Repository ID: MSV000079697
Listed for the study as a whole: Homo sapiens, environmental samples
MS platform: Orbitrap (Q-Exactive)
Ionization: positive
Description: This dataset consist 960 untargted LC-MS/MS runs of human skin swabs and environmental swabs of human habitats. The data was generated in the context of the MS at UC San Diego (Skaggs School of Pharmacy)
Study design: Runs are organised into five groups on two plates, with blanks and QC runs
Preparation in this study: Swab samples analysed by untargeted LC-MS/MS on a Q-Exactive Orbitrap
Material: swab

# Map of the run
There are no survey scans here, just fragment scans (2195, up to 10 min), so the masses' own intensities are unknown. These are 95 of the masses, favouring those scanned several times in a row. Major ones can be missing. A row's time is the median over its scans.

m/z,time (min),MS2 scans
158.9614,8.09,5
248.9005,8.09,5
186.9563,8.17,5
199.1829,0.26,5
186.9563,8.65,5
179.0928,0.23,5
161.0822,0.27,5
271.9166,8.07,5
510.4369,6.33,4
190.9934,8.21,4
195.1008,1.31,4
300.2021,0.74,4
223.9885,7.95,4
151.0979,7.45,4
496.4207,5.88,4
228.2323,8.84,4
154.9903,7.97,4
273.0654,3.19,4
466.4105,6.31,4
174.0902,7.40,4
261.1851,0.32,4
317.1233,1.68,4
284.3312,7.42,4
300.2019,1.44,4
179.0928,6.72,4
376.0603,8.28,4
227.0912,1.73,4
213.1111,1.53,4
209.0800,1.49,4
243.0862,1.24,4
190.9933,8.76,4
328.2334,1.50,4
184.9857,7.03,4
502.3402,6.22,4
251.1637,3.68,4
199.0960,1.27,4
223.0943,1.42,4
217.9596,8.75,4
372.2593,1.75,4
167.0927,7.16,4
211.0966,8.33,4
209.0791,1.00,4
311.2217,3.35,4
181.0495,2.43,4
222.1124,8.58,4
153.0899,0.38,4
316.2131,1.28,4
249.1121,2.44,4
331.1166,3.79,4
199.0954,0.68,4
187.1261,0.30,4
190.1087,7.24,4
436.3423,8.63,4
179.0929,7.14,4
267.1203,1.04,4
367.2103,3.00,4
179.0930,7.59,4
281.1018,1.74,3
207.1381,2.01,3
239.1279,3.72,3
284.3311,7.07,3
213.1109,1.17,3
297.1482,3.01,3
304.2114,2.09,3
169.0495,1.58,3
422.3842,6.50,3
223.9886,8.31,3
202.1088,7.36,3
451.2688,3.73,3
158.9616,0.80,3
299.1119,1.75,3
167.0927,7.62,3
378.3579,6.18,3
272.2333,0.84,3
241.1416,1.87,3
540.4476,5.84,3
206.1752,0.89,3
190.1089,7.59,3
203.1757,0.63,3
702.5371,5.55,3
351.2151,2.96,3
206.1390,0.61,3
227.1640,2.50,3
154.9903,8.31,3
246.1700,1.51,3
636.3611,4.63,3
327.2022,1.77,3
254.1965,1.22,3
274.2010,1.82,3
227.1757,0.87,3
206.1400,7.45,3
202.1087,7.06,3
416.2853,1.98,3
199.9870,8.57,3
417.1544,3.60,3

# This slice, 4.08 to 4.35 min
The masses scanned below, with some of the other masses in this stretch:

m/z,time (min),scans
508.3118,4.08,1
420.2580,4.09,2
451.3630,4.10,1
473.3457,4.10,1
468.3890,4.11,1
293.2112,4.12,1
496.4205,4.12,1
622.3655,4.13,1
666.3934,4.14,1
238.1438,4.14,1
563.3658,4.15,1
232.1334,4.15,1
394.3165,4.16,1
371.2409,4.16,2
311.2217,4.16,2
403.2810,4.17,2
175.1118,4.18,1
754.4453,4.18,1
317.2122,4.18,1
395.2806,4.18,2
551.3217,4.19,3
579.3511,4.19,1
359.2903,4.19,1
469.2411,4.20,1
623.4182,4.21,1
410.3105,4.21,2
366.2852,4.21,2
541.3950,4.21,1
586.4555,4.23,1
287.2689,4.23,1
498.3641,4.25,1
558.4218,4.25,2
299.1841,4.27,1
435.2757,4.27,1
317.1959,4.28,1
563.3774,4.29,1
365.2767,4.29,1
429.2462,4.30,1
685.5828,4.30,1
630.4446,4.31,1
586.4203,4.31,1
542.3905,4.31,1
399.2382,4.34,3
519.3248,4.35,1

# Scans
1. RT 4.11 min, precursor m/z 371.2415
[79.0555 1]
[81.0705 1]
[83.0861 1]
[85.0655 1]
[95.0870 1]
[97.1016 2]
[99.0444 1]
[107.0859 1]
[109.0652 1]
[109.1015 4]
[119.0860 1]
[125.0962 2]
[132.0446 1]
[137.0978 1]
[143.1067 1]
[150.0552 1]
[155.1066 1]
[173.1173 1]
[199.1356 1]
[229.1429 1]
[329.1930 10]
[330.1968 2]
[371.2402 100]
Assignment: By mass alone: 173.1173 C9H17O3+, 125.0962 C8H13O+, 119.0860 C9H11+, 109.1015 C8H13+, 109.0652 C7H9O+, 107.0859 C8H11+, 99.0444 C5H7O2+, 97.1016 C7H13+, 83.0861 C6H11+, 81.0705 C6H9+. No confident formula. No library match.

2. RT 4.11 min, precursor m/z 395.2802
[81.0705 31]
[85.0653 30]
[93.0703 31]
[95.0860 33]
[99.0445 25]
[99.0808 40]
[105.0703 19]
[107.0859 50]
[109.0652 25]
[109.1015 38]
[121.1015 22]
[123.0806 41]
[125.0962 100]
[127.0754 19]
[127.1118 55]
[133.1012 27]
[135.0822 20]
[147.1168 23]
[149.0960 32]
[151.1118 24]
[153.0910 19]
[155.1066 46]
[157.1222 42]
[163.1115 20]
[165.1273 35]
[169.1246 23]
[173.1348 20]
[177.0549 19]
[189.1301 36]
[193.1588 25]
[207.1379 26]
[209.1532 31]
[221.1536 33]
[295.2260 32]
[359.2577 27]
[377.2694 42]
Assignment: The ion is C23H39O5+. A better scan would help confirm this.
Peaks:
- 81.0705 C6H9+
- 85.0653 C5H9O+
- 93.0703 C7H9+
- 95.0860 C7H11+
- 99.0445 C5H7O2+
- 99.0808 C6H11O+
- 105.0703 C8H9+
- 107.0859 C8H11+
- 109.0652 C7H9O+
- 109.1015 C8H13+
- 121.1015 C9H13+
- 123.0806 C8H11O+
- 125.0962 C8H13O+
- 127.0754 C7H11O2+
- 127.1118 C8H15O+
- 133.1012 C10H13+
- 147.1168 C11H15+
- 149.0960 C10H13O+
- 151.1118 C10H15O+
- 153.0910 C9H13O2+
- 155.1066 C9H15O2+
- 157.1222 C9H17O2+
- 163.1115 C11H15O+
- 165.1273 C11H17O+
- 177.0549 C10H9O3+
- 193.1588 C13H21O+
- 207.1379 C13H19O2+ loss of C10H20O3
- 209.1532 C13H21O2+ loss of C10H18O3
- 221.1536 C14H21O2+ loss of C9H18O3
- 295.2260 C18H31O3+ loss of C5H8O2
- 359.2577 C23H35O3+ loss of 2 H2O
- 377.2694 C23H37O4+ loss of H2O

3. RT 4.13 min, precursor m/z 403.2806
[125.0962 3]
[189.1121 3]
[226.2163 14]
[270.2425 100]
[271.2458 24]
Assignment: Ion formula probably C20H39N2O6+.
Candidates for C20H38N2O6 [M+H]+, with the chance of each:
- CCCCCCCCCCCC(=O)N(CCO)CCN(CC(=O)O)CC(=O)O (43%)
- none of these (57%)
Peaks:
- 226.2163 C14H28NO+ loss of C6H11NO5
- 270.2425 C16H32NO2+ loss of C4H7NO4

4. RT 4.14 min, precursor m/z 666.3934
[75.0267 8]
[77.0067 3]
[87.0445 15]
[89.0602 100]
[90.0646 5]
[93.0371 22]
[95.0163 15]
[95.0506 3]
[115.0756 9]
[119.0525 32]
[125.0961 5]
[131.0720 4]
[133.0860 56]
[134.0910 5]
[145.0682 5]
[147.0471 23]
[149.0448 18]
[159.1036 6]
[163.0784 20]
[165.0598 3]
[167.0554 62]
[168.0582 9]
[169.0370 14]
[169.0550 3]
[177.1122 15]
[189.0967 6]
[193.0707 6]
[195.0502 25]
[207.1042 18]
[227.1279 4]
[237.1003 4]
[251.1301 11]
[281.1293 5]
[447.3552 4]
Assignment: By mass alone: 133.0860 C6H13O3+, 125.0961 C8H13O+, 115.0756 C6H11O2+, 89.0602 C4H9O2+, 87.0445 C4H7O2+. Possible markers: 133.0860 (polyethylene glycol unit), 89.0602 (polyethylene glycol unit). No confident formula. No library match.

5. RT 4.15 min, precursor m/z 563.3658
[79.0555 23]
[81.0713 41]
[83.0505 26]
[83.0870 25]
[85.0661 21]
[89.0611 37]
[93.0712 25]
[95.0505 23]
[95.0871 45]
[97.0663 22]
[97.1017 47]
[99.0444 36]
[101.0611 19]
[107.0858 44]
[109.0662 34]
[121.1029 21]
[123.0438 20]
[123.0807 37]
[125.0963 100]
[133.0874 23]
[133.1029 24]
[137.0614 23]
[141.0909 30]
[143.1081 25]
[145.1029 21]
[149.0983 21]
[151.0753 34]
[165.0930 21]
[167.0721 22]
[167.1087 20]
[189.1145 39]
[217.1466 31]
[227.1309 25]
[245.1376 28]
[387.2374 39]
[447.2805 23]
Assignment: By mass alone: 125.0963 C8H13O+, 123.0807 C8H11O+, 107.0858 C8H11+, 99.0444 C5H7O2+, 97.1017 C7H13+. No confident formula. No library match.

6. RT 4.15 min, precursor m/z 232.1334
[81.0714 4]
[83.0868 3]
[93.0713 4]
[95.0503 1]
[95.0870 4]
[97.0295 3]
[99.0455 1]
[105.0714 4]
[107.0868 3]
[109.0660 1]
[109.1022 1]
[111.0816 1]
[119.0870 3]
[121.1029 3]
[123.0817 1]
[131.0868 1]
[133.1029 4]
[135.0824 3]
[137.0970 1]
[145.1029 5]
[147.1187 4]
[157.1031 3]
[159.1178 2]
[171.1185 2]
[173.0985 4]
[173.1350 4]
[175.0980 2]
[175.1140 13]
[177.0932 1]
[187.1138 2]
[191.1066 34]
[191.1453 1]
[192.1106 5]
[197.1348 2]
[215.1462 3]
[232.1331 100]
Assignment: Ion formula probably C14H18NO2+.

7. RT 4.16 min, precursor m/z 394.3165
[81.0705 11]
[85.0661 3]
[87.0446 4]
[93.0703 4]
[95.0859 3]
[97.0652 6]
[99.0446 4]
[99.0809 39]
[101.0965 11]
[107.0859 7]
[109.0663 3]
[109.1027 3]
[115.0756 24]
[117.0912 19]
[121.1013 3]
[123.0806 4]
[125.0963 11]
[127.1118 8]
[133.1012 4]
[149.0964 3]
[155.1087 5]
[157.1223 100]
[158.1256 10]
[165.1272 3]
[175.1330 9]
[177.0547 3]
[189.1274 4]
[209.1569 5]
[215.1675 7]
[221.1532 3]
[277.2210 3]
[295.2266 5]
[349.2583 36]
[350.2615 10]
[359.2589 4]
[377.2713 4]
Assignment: Losses from the precursor: C2H7N to 349.2583. Candidate ion formulas, none certain: C20H44NO6+ 0.69. Under C20H44NO6+: assigned product ions: 349.2583 C18H37O6+, 295.2266 C18H31O3+, 175.1330 C9H19O3+, 157.1223 C9H17O2+, 127.1118 C8H15O+, 125.0963 C8H13O+, 117.0912 C6H13O2+, 115.0756 C6H11O2+, 107.0859 C8H11+, 101.0965 C6H13O+, 99.0809 C6H11O+, 97.0652 C6H9O+, 81.0705 C6H9+. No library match.

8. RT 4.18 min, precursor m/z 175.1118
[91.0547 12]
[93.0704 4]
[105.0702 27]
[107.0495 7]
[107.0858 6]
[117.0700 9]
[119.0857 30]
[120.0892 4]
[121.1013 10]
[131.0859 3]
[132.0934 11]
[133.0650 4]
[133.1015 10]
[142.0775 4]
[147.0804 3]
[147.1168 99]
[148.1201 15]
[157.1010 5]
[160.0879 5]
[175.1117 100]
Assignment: The ion is C12H15O+.
Peaks:
- 91.0547 C7H7+ loss of C5H8O
- 93.0704 C7H9+ loss of C5H6O
- 105.0702 C8H9+ loss of C4H6O
- 107.0495 C7H7O+ loss of C5H8
- 107.0858 C8H11+ loss of C4H4O
- 117.0700 C9H9+ loss of C3H6O
- 119.0857 C9H11+ loss of C3H4O
- 121.1013 C9H13+ loss of C3H2O
- 132.0934 C10H12+•
- 133.1015 C10H13+ loss of C2H2O
- 147.1168 C11H15+ loss of CO
- 157.1010 C12H13+ loss of H2O
- 175.1117 C12H15O+ (precursor)

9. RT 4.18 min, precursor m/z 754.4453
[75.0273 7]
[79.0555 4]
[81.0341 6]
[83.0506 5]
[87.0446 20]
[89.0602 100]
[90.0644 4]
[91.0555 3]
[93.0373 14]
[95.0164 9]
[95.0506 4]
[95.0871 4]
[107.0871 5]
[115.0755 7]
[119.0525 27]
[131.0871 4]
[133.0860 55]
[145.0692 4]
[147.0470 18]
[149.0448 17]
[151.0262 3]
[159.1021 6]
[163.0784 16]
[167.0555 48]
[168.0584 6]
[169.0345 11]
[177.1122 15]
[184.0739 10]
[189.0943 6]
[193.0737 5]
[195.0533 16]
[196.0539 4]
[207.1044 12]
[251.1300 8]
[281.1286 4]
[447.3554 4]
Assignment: By mass alone: 159.1021 C8H15O3+, 133.0860 C6H13O3+, 115.0755 C6H11O2+, 89.0602 C4H9O2+, 87.0446 C4H7O2+, 81.0341 C5H5O+. Possible markers: 133.0860 (polyethylene glycol unit), 89.0602 (polyethylene glycol unit). No confident formula. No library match.

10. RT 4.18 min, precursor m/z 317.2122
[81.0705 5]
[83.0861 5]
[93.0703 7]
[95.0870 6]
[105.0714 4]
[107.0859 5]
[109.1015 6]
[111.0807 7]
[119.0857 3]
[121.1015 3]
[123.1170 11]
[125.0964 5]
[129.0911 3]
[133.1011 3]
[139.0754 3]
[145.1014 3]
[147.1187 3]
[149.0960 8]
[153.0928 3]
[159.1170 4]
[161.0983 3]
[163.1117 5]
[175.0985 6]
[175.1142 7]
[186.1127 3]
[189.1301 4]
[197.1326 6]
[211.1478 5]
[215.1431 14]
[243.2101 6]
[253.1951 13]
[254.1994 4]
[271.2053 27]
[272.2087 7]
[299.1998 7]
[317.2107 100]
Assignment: The ion is C20H29O3+.
Peaks:
- 81.0705 C6H9+
- 83.0861 C6H11+
- 93.0703 C7H9+
- 107.0859 C8H11+
- 109.1015 C8H13+
- 111.0807 C7H11O+
- 119.0857 C9H11+ loss of C11H18O3
- 121.1015 C9H13+ loss of C11H16O3
- 123.1170 C9H15+ loss of C11H14O3
- 125.0964 C8H13O+ loss of C12H16O2
- 129.0911 C7H13O2+ loss of C13H16O
- 133.1011 C10H13+ loss of C10H16O3
- 139.0754 C8H11O2+ loss of C12H18O
- 145.1014 C11H13+ loss of C9H16O3
- 149.0960 C10H13O+ loss of C10H16O2
- 159.1170 C12H15+ loss of C8H14O3
- 163.1117 C11H15O+ loss of C9H14O2
- 197.1326 C15H17+ loss of C5H12O3
- 211.1478 C16H19+ loss of C4H10O3
- 215.1431 C15H19O+ loss of C5H10O2
- 243.2101 C18H27+ loss of C2H2O3
- 253.1951 C19H25+ loss of CH2O2 + H2O
- 271.2053 C19H27O+ loss of CH2O2
- 299.1998 C20H27O2+ loss of H2O
- 317.2107 C20H29O3+ (precursor)

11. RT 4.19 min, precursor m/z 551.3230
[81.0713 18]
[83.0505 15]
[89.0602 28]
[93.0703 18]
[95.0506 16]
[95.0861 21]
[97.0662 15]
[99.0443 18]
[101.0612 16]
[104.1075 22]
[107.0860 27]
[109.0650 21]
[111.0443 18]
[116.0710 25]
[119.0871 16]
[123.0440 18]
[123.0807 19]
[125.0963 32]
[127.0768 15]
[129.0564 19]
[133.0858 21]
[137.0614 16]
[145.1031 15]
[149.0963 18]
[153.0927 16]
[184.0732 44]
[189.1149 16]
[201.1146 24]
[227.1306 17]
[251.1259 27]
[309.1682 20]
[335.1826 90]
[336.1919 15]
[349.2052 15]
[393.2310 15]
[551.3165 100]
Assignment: By mass alone: 149.0963 C10H13O+, 125.0963 C8H13O+, 123.0807 C8H11O+, 116.0710 C5H10NO2+, 111.0443 C6H7O2+, 109.0650 C7H9O+, 107.0860 C8H11+, 104.1075 C5H14NO+, 99.0443 C5H7O2+, 95.0861 C7H11+, 93.0703 C7H9+, 89.0602 C4H9O2+. Possible markers: 104.1075 (choline), 89.0602 (polyethylene glycol unit). No confident formula. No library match.

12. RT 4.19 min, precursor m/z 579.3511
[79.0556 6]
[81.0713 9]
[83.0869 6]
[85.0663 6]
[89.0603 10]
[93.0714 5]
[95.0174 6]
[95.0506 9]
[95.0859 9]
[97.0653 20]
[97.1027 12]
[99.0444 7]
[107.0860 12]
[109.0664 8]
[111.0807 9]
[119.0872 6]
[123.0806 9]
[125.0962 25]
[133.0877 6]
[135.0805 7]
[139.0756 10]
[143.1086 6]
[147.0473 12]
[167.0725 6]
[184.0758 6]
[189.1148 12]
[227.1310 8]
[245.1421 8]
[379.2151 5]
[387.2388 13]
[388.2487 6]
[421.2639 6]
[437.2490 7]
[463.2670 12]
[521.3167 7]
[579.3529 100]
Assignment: Ion formula probably C32H51O9+. A better scan would help confirm this.

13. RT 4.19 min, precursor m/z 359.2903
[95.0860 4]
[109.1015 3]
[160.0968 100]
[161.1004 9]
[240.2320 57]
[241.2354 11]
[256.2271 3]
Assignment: [M+H]+ of C19H38N2O4; a weak lead is 3-hydroxytetradecanoyl ornithine, CCCCCCCCCCCC(O)CC(=O)NC(CCCN)C(=O)O or something close to it. A better scan would help confirm this.
Candidates for C19H38N2O4 [M+H]+, with the chance of each:
- 3-hydroxytetradecanoyl ornithine, CCCCCCCCCCCC(O)CC(=O)NC(CCCN)C(=O)O (46%)
- none of these (54%)
Peaks:
- 160.0968 C7H14NO3+ loss of C12H25NO
- 240.2320 C15H30NO+ loss of C4H9NO3

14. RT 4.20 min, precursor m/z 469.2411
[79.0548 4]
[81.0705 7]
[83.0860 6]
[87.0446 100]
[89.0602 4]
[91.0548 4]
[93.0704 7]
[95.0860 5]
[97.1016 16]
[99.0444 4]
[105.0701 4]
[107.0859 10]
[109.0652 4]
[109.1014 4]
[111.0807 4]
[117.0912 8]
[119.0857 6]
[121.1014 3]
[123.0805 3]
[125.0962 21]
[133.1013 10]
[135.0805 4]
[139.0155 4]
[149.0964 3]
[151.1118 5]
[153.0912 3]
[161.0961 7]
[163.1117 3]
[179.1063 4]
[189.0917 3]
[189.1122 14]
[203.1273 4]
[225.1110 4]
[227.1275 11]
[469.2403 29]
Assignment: Ion formula probably C22H38NaO9+.
Peaks:
- 81.0705 C6H9+
- 83.0860 C6H11+
- 87.0446 C4H7O2+
- 93.0704 C7H9+
- 95.0860 C7H11+
- 97.1016 C7H13+
- 107.0859 C8H11+
- 109.1014 C8H13+
- 117.0912 C6H13O2+
- 119.0857 C9H11+
- 125.0962 C8H13O+
- 133.1013 C10H13+
- 135.0805 C9H11O+
- 151.1118 C10H15O+
- 161.0961 C11H13O+
- 179.1063 C11H15O2+
- 189.1122 C9H17O4+
- 227.1275 C12H19O4+
- 469.2403 C22H38NaO9+ (precursor)

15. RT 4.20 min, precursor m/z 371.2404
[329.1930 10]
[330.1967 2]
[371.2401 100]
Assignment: Likely formula C18H36O6 ([M+Na]+, ion C18H36NaO6+).
Peaks:
- 329.1930 C15H30NaO6+ loss of C3H6
- 371.2401 C18H36NaO6+ (precursor)

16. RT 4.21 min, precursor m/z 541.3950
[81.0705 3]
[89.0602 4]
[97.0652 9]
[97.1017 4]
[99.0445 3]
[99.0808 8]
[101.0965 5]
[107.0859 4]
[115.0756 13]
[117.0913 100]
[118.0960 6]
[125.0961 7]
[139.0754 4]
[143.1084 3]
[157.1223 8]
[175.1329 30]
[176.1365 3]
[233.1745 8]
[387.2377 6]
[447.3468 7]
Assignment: Tentatively PPG (9), CC(O)COC(C)COC(C)COC(C)COC(C)COC(C)COC(C)COC(C)COC(C)CO (C27H56O10, [M+H]+). Class: Organooxygen compounds.
Candidates for C27H56O10 [M+H]+, with the chance of each:
- PPG (9), CC(O)COC(C)COC(C)COC(C)COC(C)COC(C)COC(C)COC(C)COC(C)CO (64%)
- none of these (36%)
Peaks:
- 97.0652 C6H9O+
- 99.0808 C6H11O+
- 101.0965 C6H13O+
- 107.0859 C8H11+
- 115.0756 C6H11O2+
- 117.0913 C6H13O2+
- 125.0961 C8H13O+
- 157.1223 C9H17O2+
- 175.1329 C9H19O3+
- 233.1745 C12H25O4+

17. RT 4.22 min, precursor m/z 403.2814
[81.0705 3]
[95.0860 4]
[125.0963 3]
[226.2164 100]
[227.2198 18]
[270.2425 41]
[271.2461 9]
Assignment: Ion formula probably C20H39N2O6+.
Candidates for C20H38N2O6 [M+H]+, with the chance of each:
- CCCCCCCCCCCC(=O)N(CCO)CCN(CC(=O)O)CC(=O)O (28%)
- CCCCCCCCCCCC(=O)NCCN(CCOCC(=O)O)CC(=O)O (10%)
- none of these (62%)
Peaks:
- 226.2164 C14H28NO+ loss of C6H11NO5
- 270.2425 C16H32NO2+ loss of C4H7NO4

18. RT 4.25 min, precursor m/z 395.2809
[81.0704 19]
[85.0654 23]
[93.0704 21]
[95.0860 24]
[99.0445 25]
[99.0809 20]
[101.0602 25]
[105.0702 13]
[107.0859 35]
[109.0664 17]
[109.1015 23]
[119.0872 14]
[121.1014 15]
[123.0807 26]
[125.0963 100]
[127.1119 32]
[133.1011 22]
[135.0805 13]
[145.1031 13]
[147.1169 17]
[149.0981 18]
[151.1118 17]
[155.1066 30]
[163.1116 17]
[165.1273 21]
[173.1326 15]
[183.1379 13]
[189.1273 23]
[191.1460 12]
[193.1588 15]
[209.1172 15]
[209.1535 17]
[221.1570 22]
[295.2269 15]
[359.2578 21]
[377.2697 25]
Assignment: Losses from the precursor: H2O to 377.2697. Candidate ion formulas, none certain: C23H39O5+ 0.70. Under C23H39O5+: assigned ions: 377.2697 C23H37O4+, 359.2578 C23H35O3+, 295.2269 C18H31O3+, 209.1535 C13H21O2+, 209.1172 C12H17O3+, 193.1588 C13H21O+, 189.1273 C13H17O+, 183.1379 C11H19O2+, 173.1326 C13H17+, 165.1273 C11H17O+, 163.1116 C11H15O+, 155.1066 C9H15O2+, 151.1118 C10H15O+, 147.1169 C11H15+, 135.0805 C9H11O+, 133.1011 C10H13+, 127.1119 C8H15O+, 125.0963 C8H13O+, 123.0807 C8H11O+, 121.1014 C9H13+, 109.1015 C8H13+, 107.0859 C8H11+, 105.0702 C8H9+, 101.0602 C5H9O2+, 99.0809 C6H11O+, 99.0445 C5H7O2+, 95.0860 C7H11+, 93.0704 C7H9+, 85.0654 C5H9O+, 81.0704 C6H9+. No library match. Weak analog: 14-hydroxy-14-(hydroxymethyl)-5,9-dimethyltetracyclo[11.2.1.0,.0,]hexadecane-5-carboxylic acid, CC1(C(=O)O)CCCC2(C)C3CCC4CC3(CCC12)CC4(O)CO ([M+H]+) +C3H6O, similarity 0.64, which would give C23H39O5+.

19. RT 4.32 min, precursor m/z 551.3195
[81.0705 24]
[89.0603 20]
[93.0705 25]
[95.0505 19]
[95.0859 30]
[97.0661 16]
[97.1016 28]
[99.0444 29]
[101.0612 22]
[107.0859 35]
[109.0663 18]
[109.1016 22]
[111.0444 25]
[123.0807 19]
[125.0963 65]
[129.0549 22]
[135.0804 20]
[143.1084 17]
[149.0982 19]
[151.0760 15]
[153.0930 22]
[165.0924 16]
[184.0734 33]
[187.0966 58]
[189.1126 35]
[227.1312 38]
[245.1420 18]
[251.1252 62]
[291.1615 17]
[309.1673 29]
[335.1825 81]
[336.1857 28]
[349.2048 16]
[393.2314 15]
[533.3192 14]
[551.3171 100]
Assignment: By mass alone: 151.0760 C9H11O2+, 129.0549 C6H9O3+, 125.0963 C8H13O+, 123.0807 C8H11O+, 111.0444 C6H7O2+, 109.1016 C8H13+, 107.0859 C8H11+, 99.0444 C5H7O2+, 97.1016 C7H13+, 95.0859 C7H11+, 93.0705 C7H9+, 89.0603 C4H9O2+, 81.0705 C6H9+. Possible markers: 89.0603 (polyethylene glycol unit). No confident formula. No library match.

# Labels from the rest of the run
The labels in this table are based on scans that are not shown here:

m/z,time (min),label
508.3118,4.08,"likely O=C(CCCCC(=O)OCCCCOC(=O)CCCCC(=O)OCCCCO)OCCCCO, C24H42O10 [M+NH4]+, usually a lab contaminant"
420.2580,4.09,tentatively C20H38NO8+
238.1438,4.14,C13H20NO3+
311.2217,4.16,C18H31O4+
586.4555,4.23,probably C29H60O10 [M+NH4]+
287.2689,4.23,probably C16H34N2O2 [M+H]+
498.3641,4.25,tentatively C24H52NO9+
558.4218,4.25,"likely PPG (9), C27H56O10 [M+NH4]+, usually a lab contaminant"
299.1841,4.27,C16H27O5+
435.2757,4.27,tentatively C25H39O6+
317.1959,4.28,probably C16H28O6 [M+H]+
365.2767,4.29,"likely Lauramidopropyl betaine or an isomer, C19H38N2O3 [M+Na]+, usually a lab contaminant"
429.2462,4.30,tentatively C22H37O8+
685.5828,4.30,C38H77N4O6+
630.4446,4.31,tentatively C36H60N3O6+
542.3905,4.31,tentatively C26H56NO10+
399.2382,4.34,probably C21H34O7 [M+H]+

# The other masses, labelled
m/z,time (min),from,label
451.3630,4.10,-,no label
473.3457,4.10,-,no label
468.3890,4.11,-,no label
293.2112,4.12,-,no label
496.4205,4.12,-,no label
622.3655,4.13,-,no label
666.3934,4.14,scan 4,no label
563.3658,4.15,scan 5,no label
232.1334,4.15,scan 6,tentatively C14H18NO2+
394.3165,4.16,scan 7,no label
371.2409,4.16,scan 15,probably C18H36O6 [M+Na]+
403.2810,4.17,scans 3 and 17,tentatively C20H39N2O6+
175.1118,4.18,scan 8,C12H15O+
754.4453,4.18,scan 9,no label
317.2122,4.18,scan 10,C20H29O3+
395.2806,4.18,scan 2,probably C23H39O5+
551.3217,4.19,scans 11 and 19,no label
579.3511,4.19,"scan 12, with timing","tentatively C32H51O9+, though it may just be [M+K]+ of the molecule that gives 558.4218 (likely PPG (9)), usually a lab contaminant"
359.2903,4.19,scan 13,"tentatively 3-hydroxytetradecanoyl ornithine or an isomer, C19H38N2O4 [M+H]+"
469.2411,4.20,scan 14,tentatively C22H38NaO9+
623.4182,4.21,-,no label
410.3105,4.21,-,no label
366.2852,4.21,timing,probably [M+NH4]+ of the molecule that gives 371.2409 (C18H36O6)
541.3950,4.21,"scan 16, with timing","probably [M+H]+ of the molecule that gives 558.4218 (likely PPG (9)), usually a lab contaminant"
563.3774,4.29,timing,"probably [M+Na]+ of the molecule that gives 558.4218 (likely PPG (9)), usually a lab contaminant"
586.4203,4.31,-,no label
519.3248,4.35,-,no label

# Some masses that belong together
- At 4.16 min, 2 masses probably come from one molecule, C18H36O6: 371.2409 [M+Na]+ and 366.2852 [M+NH4]+.
- At 4.25 min, 3 masses probably come from one molecule, likely PPG (9) (C27H56O10), usually a lab contaminant: 558.4218 [M+NH4]+, 541.3950 [M+H]+ and 563.3774 [M+Na]+.